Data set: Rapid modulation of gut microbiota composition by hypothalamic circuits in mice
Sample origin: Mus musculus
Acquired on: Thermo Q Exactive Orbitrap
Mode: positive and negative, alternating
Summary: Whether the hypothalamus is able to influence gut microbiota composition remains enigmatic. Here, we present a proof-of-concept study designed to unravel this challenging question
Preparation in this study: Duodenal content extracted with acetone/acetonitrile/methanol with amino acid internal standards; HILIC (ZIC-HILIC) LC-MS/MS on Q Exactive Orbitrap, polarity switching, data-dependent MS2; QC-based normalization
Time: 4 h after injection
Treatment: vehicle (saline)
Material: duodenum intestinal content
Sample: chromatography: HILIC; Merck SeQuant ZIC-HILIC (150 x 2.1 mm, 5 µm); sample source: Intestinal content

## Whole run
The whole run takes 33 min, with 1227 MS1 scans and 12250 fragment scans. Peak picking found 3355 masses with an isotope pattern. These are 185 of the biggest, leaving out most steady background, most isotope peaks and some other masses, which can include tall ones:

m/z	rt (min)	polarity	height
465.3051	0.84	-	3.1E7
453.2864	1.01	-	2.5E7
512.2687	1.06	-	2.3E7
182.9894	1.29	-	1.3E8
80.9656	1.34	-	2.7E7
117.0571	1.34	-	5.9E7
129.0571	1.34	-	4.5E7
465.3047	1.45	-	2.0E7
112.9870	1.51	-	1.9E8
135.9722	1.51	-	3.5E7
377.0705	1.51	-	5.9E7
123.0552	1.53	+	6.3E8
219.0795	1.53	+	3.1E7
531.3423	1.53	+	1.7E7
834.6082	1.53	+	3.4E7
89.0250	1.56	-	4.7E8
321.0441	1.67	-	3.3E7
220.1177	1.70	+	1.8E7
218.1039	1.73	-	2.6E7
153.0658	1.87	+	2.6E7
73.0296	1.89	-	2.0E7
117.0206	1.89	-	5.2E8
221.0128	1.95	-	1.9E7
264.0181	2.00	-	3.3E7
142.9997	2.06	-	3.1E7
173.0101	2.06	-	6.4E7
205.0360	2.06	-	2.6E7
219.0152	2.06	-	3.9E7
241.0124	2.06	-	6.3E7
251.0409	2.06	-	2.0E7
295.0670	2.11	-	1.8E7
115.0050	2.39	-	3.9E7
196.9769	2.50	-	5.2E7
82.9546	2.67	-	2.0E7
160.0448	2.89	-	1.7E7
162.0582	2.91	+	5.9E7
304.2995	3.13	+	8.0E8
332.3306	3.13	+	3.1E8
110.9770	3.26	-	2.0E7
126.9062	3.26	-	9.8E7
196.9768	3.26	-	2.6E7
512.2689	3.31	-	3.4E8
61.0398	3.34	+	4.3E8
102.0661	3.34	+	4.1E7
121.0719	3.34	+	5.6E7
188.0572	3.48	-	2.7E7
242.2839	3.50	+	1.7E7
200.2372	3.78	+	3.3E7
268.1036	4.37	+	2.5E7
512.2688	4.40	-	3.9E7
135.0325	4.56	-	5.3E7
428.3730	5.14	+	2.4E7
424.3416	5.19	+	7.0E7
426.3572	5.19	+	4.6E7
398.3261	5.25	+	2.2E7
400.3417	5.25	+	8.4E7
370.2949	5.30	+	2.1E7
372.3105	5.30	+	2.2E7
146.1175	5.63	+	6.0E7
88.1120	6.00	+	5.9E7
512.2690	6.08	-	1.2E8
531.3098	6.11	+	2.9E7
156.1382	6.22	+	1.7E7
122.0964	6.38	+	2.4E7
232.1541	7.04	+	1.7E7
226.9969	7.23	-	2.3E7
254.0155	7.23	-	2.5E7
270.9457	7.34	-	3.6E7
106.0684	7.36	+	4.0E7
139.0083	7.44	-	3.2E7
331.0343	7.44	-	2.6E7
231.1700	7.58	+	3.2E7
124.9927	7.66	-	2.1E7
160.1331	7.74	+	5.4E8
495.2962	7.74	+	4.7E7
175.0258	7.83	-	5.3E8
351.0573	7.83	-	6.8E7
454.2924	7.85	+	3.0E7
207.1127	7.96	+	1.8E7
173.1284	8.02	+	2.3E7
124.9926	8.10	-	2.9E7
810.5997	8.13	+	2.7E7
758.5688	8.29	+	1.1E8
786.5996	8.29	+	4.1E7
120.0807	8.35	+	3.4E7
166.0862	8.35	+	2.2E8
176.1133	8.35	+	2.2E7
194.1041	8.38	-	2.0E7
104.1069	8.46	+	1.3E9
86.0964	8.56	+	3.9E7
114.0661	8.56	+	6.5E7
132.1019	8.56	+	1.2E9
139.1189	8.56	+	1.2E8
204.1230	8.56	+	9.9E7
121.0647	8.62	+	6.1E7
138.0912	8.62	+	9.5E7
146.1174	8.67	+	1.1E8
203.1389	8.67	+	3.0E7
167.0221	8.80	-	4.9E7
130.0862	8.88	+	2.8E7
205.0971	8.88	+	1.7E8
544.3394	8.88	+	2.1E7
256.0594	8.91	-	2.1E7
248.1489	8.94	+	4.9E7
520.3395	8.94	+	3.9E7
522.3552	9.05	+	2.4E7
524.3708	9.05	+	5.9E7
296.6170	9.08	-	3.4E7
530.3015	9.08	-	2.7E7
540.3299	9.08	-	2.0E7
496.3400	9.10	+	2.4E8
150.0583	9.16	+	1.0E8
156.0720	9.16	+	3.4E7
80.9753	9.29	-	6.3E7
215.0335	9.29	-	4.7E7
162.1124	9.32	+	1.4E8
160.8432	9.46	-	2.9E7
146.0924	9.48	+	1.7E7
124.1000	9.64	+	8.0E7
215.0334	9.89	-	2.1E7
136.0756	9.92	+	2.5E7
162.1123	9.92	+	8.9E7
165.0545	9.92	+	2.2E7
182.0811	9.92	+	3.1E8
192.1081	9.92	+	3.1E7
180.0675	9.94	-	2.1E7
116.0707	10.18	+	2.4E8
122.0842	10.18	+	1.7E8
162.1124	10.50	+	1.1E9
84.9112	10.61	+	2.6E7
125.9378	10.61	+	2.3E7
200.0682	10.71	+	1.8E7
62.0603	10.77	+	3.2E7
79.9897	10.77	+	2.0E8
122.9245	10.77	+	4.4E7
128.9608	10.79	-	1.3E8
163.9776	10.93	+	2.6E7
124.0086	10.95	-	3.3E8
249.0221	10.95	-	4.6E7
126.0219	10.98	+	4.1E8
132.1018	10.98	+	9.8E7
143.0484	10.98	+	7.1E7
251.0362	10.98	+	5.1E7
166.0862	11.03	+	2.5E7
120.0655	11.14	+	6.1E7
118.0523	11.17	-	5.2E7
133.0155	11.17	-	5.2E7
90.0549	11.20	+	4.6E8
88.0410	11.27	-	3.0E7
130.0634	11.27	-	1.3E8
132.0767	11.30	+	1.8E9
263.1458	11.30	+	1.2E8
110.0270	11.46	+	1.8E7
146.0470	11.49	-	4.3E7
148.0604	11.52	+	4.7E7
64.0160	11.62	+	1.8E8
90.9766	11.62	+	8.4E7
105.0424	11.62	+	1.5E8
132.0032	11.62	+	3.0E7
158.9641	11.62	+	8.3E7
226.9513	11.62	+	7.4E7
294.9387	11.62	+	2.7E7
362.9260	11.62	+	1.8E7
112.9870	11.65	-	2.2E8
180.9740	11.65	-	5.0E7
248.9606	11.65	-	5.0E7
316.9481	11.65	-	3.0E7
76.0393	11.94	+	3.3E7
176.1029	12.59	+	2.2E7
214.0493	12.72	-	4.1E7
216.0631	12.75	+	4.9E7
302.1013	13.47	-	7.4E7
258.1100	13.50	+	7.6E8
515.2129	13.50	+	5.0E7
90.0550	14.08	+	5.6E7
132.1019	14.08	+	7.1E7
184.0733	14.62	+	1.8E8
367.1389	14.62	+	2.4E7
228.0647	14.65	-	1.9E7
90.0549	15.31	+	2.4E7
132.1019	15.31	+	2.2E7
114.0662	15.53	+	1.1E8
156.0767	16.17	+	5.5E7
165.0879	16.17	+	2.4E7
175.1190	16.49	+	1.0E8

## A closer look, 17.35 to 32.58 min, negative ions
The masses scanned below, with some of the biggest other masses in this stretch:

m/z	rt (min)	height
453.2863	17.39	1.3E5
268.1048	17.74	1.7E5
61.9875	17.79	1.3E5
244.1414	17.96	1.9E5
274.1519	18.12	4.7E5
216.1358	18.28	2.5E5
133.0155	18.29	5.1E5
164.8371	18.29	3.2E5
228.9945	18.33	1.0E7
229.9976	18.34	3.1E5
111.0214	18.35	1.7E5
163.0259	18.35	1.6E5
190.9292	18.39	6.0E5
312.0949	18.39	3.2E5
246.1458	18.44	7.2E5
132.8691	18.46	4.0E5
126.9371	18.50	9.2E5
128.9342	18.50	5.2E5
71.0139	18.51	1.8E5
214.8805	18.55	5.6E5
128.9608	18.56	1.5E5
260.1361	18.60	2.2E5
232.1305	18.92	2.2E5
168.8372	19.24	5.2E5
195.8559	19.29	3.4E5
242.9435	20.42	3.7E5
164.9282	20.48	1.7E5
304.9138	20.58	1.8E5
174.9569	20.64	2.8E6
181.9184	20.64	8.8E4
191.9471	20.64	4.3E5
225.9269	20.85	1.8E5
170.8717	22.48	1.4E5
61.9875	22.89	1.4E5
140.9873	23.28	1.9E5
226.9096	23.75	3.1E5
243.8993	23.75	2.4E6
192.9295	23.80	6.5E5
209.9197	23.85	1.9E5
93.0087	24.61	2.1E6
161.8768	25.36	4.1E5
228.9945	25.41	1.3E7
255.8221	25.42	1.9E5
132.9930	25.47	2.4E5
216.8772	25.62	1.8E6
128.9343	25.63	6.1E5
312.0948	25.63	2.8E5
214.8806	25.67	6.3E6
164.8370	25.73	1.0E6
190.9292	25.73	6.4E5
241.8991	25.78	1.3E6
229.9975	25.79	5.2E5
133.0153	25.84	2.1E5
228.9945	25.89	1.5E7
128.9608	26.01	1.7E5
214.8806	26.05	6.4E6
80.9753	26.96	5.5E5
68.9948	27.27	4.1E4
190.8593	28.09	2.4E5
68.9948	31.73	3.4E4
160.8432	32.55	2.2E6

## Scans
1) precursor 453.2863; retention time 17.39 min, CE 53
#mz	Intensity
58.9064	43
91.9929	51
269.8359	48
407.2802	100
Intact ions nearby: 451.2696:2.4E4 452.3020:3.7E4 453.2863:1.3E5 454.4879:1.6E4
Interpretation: Tentative composition C25H41O7-. Some main peaks are unassigned, so the spectrum may be mixed.

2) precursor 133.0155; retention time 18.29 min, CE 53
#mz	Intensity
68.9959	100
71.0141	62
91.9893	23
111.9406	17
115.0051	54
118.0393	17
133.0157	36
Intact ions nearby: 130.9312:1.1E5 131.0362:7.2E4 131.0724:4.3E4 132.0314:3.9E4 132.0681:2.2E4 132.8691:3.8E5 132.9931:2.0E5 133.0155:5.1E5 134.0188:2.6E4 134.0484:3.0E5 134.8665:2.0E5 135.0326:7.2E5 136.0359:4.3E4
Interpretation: Tentative composition C5HN4O-. A better scan would help confirm this. The spectrum may be mixed.

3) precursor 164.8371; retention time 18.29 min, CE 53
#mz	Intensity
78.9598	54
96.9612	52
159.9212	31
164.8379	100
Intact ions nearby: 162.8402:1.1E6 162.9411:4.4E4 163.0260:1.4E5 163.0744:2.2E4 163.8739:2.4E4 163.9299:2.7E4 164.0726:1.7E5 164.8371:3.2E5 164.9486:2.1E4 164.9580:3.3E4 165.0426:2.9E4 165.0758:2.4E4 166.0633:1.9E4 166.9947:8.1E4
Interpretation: Likely inorganic or metal-containing ion. A better scan would help confirm this.

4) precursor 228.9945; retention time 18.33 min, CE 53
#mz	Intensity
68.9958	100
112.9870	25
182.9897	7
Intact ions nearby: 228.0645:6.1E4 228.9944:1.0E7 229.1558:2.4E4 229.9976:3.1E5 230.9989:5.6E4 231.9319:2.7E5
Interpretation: Tentative composition C4H3F6O4-.
Peaks:
182.9897: C3HF6O2- (loss of CH2O2)
68.9958: CF3-

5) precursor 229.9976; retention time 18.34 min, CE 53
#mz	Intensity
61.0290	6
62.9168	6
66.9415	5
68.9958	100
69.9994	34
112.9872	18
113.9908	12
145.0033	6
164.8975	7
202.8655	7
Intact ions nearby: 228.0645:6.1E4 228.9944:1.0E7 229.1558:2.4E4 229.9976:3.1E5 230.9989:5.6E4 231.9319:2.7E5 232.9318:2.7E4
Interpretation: Tentative composition C4H3F6O4-. What was isolated is the M+1 isotope of that ion.

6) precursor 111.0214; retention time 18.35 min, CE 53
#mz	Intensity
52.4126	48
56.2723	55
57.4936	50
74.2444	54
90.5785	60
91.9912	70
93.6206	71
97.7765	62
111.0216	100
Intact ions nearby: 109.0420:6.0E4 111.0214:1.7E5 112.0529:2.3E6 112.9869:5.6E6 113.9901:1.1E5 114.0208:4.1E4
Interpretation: Likely inorganic or metal-containing ion. A better scan would help confirm this.

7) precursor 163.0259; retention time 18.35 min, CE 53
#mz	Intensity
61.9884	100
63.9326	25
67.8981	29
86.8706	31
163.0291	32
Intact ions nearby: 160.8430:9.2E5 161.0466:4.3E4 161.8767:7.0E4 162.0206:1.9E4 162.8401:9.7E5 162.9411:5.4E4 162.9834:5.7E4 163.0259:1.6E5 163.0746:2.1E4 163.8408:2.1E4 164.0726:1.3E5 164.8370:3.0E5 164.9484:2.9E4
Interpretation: Likely inorganic or metal-containing ion. The spectrum may be mixed.

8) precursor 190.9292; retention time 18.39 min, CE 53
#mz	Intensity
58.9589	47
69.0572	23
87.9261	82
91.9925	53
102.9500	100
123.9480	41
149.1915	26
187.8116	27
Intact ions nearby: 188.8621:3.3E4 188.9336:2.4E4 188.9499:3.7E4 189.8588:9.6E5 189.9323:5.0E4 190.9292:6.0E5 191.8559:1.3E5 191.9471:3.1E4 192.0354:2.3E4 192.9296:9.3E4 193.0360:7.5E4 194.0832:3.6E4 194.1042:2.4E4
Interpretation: Likely inorganic or metal-containing ion.

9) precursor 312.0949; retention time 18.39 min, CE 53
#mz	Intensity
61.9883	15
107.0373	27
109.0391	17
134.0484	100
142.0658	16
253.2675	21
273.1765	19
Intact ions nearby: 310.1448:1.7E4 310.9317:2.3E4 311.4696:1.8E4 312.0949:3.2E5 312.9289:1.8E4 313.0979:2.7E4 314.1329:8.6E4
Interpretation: Tentative composition C11H14N5O6-.
Peaks:
134.0484: C7H6N2O-•
107.0373: C4H3N4-

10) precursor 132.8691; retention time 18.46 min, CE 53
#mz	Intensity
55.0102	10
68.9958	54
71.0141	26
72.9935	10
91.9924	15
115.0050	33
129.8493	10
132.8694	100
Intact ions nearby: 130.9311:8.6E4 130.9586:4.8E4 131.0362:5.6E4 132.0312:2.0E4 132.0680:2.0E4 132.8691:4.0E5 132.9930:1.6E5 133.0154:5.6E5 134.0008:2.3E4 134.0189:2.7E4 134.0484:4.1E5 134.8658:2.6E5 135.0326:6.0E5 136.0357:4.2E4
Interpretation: Formula: undetermined. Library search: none. The spectrum may be mixed.

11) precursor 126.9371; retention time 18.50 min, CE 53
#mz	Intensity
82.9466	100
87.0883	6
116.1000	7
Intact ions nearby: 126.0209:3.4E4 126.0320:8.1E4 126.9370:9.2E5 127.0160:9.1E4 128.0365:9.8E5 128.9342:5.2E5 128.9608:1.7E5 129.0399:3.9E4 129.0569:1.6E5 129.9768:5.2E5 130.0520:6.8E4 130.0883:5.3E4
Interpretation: Likely inorganic or metal-containing ion. A better scan would help confirm this.

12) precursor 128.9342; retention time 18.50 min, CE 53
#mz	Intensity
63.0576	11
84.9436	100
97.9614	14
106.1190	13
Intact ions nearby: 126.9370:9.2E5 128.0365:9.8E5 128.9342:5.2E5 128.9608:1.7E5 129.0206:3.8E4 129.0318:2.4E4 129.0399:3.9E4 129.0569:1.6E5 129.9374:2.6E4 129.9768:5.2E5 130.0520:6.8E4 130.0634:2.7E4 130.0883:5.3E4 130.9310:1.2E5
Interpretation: Likely inorganic or metal-containing ion.

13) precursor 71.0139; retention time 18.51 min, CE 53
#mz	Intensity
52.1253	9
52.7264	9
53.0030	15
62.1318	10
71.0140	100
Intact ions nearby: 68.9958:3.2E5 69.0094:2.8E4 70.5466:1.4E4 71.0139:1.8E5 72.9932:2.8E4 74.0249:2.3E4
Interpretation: The ion is C3H3O2-. A better scan would help confirm this.

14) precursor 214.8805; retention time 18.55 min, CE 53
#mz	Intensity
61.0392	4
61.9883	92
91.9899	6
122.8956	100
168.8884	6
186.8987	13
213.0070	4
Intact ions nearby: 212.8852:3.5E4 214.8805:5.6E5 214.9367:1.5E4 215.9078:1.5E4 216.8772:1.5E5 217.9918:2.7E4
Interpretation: Likely inorganic or metal-containing ion.

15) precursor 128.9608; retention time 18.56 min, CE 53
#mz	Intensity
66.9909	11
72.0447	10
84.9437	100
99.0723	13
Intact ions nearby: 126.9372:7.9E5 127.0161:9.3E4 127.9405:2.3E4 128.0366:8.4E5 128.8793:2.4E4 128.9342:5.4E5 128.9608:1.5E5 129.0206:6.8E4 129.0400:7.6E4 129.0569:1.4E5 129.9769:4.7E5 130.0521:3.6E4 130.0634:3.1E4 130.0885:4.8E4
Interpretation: Likely inorganic or metal-containing ion. A better scan would help confirm this. The spectrum may be mixed.

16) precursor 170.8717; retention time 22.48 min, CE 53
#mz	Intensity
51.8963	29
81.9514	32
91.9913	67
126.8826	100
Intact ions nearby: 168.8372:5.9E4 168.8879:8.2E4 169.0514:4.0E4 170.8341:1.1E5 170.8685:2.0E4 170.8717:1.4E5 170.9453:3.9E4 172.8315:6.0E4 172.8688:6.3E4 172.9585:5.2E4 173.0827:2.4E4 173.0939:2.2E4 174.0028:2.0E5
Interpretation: Likely inorganic or metal-containing ion. The spectrum may be mixed.

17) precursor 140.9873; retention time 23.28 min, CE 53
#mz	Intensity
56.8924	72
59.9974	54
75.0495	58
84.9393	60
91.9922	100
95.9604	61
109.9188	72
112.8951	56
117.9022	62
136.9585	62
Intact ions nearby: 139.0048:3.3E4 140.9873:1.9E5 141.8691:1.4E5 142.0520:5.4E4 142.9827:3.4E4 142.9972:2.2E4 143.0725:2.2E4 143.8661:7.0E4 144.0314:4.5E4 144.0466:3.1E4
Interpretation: Likely inorganic or metal-containing ion.

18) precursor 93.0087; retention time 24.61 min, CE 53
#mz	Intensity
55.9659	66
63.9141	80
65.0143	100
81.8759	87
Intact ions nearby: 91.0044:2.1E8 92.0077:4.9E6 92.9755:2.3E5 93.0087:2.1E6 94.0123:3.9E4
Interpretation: Likely inorganic or metal-containing ion.

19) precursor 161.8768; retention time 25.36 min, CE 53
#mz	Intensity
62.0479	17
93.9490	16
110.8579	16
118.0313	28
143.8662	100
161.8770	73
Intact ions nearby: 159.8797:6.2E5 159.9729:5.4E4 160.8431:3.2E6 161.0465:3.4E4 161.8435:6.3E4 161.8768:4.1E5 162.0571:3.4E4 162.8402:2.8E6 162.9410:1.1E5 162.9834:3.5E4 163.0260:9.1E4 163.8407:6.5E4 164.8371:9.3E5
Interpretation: Likely inorganic or metal-containing ion.

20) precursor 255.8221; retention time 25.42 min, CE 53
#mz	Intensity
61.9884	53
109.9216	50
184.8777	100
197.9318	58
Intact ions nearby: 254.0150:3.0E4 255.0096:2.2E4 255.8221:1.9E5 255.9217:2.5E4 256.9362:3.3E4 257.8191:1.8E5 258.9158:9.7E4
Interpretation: Likely inorganic or metal-containing ion.

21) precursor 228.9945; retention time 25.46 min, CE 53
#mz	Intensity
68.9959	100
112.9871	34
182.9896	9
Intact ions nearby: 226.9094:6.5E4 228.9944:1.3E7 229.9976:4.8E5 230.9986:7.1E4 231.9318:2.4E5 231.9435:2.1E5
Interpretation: The ion is C4H3F6O4-. Class: Organooxygen compounds.
Peaks:
182.9896: C3HF6O2- (loss of CH2O2)
68.9959: CF3-

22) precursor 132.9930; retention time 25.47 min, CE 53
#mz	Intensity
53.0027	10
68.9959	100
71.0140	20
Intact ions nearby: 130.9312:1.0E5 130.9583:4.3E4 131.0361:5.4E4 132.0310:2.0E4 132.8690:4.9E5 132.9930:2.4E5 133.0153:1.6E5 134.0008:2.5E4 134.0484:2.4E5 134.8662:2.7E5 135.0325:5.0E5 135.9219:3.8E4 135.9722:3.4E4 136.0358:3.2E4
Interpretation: Tentative composition C7HO3-. A better scan would help confirm this. The spectrum may be mixed.

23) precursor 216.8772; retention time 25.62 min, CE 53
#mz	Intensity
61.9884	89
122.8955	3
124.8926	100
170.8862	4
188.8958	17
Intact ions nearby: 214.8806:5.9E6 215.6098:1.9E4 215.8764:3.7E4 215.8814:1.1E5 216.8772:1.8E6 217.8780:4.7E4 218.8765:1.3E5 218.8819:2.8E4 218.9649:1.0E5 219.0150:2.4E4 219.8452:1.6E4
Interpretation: Likely inorganic or metal-containing ion.

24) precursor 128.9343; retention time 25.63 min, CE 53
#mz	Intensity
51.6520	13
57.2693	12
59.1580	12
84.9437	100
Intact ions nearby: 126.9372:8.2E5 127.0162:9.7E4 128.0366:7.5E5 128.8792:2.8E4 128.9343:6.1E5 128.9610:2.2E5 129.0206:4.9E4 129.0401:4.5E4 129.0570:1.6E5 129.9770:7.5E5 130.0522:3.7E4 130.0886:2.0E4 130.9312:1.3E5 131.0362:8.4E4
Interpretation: Likely inorganic or metal-containing ion. A better scan would help confirm this.

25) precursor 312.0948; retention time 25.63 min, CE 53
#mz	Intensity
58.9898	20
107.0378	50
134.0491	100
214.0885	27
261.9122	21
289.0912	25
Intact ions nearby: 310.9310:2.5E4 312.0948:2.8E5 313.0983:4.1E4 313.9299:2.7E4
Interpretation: Tentatively Adenosine, Nc1ncnc2c1ncn2C1OC(CO)C(O)C1O or a related isomer (C10H13N5O4, [M+HCOO]-).
Candidates for C10H13N5O4 [M+HCOO]-, with the chance of each:
25% Adenosine, Nc1ncnc2c1ncn2C1OC(CO)C(O)C1O
75% other
Peaks:
134.0491: C7H6N2O-•
107.0378: C6H5NO-•

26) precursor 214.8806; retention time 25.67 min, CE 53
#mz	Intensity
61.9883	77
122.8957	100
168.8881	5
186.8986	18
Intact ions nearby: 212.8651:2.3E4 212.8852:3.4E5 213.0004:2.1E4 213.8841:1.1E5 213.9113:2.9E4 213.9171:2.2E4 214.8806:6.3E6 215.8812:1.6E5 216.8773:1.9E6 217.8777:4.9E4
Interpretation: Likely inorganic or metal-containing ion.

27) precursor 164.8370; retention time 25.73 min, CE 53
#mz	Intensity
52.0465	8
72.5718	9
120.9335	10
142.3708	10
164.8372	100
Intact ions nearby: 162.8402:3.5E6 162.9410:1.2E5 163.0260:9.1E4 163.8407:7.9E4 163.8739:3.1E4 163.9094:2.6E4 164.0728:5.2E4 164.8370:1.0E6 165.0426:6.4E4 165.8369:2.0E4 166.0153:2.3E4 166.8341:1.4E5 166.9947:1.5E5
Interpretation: Likely inorganic or metal-containing ion. A better scan would help confirm this.

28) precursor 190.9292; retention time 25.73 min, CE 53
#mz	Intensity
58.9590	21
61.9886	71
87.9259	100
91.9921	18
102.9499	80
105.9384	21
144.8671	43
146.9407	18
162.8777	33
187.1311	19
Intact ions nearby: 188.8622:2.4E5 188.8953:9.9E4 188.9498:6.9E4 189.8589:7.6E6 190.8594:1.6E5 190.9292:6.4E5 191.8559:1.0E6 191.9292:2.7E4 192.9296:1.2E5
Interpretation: Likely inorganic or metal-containing ion.

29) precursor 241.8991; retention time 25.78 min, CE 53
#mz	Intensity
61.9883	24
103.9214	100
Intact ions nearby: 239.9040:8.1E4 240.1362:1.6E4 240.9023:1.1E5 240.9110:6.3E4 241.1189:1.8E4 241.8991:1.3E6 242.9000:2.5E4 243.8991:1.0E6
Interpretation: Likely inorganic or metal-containing ion.

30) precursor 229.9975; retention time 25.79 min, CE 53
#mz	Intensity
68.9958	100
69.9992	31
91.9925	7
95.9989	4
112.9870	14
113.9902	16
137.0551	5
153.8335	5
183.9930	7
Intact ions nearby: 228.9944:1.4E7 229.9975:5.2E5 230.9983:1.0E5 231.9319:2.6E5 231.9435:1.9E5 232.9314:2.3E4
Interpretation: Tentative composition C4H3F6O4-. What was isolated is the M+1 isotope of that ion.

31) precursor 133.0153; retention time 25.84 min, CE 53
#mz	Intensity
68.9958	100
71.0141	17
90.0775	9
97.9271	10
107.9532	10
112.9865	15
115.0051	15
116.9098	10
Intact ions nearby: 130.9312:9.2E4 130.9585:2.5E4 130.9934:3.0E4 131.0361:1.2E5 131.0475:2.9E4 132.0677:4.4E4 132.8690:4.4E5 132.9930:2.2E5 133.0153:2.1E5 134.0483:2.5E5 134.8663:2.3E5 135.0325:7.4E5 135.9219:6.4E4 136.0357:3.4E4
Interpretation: Small ions: 71.0141 C3H3O2-. Formula: undetermined. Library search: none. The spectrum may be mixed.

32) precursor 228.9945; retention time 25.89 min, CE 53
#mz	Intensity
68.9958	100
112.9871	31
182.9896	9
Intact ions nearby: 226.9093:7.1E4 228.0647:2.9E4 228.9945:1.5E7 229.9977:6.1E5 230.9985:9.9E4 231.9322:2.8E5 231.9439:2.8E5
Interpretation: Tentative composition C4H3F6O4-.
Peaks:
182.9896: C3HF6O2- (loss of CH2O2)
68.9958: CF3-

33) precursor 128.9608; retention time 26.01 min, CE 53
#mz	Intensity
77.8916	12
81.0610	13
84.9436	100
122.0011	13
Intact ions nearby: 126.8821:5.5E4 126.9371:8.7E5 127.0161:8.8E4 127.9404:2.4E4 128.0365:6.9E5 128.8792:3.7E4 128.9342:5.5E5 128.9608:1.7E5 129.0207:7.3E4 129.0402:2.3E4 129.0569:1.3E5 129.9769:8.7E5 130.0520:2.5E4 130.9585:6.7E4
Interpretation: Likely inorganic or metal-containing ion. The spectrum may be mixed.

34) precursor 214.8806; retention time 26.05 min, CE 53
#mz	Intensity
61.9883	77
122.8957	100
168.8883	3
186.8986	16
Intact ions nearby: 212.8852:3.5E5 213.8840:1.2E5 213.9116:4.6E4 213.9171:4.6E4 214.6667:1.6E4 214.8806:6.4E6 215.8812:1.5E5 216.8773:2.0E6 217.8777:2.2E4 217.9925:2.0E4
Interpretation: Likely inorganic or metal-containing ion.

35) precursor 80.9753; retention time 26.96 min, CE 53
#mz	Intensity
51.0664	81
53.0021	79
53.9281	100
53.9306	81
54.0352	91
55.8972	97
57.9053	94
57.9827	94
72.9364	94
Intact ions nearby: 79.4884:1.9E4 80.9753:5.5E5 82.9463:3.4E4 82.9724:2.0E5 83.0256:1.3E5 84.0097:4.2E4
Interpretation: Likely inorganic or metal-containing ion.

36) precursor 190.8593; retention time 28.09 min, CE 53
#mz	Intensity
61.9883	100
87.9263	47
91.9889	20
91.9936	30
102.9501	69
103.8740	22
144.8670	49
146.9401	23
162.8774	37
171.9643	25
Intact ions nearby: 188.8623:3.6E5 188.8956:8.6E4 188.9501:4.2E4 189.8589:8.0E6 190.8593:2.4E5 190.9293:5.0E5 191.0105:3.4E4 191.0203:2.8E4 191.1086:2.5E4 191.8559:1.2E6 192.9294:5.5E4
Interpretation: Likely inorganic or metal-containing ion. The spectrum may be mixed.

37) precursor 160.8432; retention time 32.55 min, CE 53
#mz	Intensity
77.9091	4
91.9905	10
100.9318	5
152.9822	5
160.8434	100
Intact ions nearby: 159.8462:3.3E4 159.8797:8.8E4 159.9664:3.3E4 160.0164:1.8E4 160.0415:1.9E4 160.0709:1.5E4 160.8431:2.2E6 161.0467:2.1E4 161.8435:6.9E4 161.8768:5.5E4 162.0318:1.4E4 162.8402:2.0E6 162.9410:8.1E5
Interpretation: Likely inorganic or metal-containing ion.

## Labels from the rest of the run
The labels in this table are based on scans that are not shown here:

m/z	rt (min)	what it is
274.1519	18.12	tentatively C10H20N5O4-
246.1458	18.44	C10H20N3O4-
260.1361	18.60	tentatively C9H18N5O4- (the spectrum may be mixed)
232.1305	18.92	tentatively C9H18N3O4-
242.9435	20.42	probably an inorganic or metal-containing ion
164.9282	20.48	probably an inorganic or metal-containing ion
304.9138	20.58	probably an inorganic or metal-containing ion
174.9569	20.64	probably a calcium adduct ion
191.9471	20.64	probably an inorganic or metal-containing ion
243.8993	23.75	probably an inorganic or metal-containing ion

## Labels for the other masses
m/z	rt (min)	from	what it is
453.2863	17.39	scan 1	tentatively C25H41O7- (the spectrum may be mixed)
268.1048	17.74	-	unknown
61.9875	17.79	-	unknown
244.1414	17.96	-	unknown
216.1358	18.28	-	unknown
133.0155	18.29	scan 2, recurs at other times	tentatively C5HN4O- (the spectrum may be mixed) (perhaps background, or a peak's tail)
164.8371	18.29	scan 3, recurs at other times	probably an inorganic or metal-containing ion (perhaps background, or a peak's tail)
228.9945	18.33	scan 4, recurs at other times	tentatively C4H3F6O4- (perhaps background, or a peak's tail)
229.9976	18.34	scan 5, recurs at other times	perhaps an isotope peak of C4H3F6O4- (perhaps background, or a peak's tail)
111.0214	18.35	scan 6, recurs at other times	probably an inorganic or metal-containing ion (perhaps background, or a peak's tail)
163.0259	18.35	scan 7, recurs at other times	probably an inorganic or metal-containing ion (perhaps background, or a peak's tail)
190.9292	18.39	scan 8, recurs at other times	probably an inorganic or metal-containing ion (perhaps background, or a peak's tail)
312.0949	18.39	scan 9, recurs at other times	tentatively C11H14N5O6- (perhaps background, or a peak's tail)
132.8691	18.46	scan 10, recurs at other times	unknown (perhaps background, or a peak's tail)
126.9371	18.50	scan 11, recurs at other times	probably an inorganic or metal-containing ion (perhaps background, or a peak's tail)
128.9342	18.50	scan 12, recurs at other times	probably an inorganic or metal-containing ion (perhaps background, or a peak's tail)
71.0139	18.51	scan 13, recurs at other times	probably C3H3O2- (perhaps background, or a peak's tail)
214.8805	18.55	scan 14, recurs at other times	probably an inorganic or metal-containing ion (perhaps background, or a peak's tail)
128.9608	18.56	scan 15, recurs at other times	probably an inorganic or metal-containing ion (perhaps background, or a peak's tail)
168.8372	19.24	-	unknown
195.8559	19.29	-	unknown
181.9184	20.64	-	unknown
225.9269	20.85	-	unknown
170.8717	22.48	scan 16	probably an inorganic or metal-containing ion
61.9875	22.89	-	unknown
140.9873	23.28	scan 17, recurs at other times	probably an inorganic or metal-containing ion (perhaps background, or a peak's tail)
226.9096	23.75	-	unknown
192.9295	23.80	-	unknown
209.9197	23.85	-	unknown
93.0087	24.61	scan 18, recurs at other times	probably an inorganic or metal-containing ion (perhaps background, or a peak's tail)
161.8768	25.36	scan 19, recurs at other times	probably an inorganic or metal-containing ion (perhaps background, or a peak's tail)
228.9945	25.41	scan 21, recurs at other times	C4H3F6O4- (perhaps background, or a peak's tail)
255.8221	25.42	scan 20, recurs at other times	probably an inorganic or metal-containing ion (perhaps background, or a peak's tail)
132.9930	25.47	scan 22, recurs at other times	tentatively C7HO3- (the spectrum may be mixed) (perhaps background, or a peak's tail)
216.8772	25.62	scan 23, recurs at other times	probably an inorganic or metal-containing ion (perhaps background, or a peak's tail)
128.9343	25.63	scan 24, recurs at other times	probably an inorganic or metal-containing ion (perhaps background, or a peak's tail)
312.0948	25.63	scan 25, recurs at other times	tentatively Adenosine or an isomer, C10H13N5O4 [M+HCOO]- (perhaps background, or a peak's tail)
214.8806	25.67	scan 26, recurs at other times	probably an inorganic or metal-containing ion (perhaps background, or a peak's tail)
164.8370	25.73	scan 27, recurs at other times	probably an inorganic or metal-containing ion (perhaps background, or a peak's tail)
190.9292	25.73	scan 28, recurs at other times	probably an inorganic or metal-containing ion (perhaps background, or a peak's tail)
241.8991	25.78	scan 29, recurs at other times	probably an inorganic or metal-containing ion (perhaps background, or a peak's tail)
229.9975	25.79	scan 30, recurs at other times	perhaps an isotope peak of C4H3F6O4- (perhaps background, or a peak's tail)
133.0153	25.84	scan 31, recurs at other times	unknown (perhaps background, or a peak's tail)
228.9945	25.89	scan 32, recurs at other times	tentatively C4H3F6O4- (perhaps background, or a peak's tail)
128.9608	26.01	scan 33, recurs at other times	probably an inorganic or metal-containing ion (perhaps background, or a peak's tail)
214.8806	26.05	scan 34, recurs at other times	probably an inorganic or metal-containing ion (perhaps background, or a peak's tail)
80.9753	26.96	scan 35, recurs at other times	probably an inorganic or metal-containing ion (perhaps background, or a peak's tail)
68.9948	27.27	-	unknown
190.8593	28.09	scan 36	probably an inorganic or metal-containing ion
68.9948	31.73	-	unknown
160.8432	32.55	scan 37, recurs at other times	probably an inorganic or metal-containing ion (perhaps background, or a peak's tail)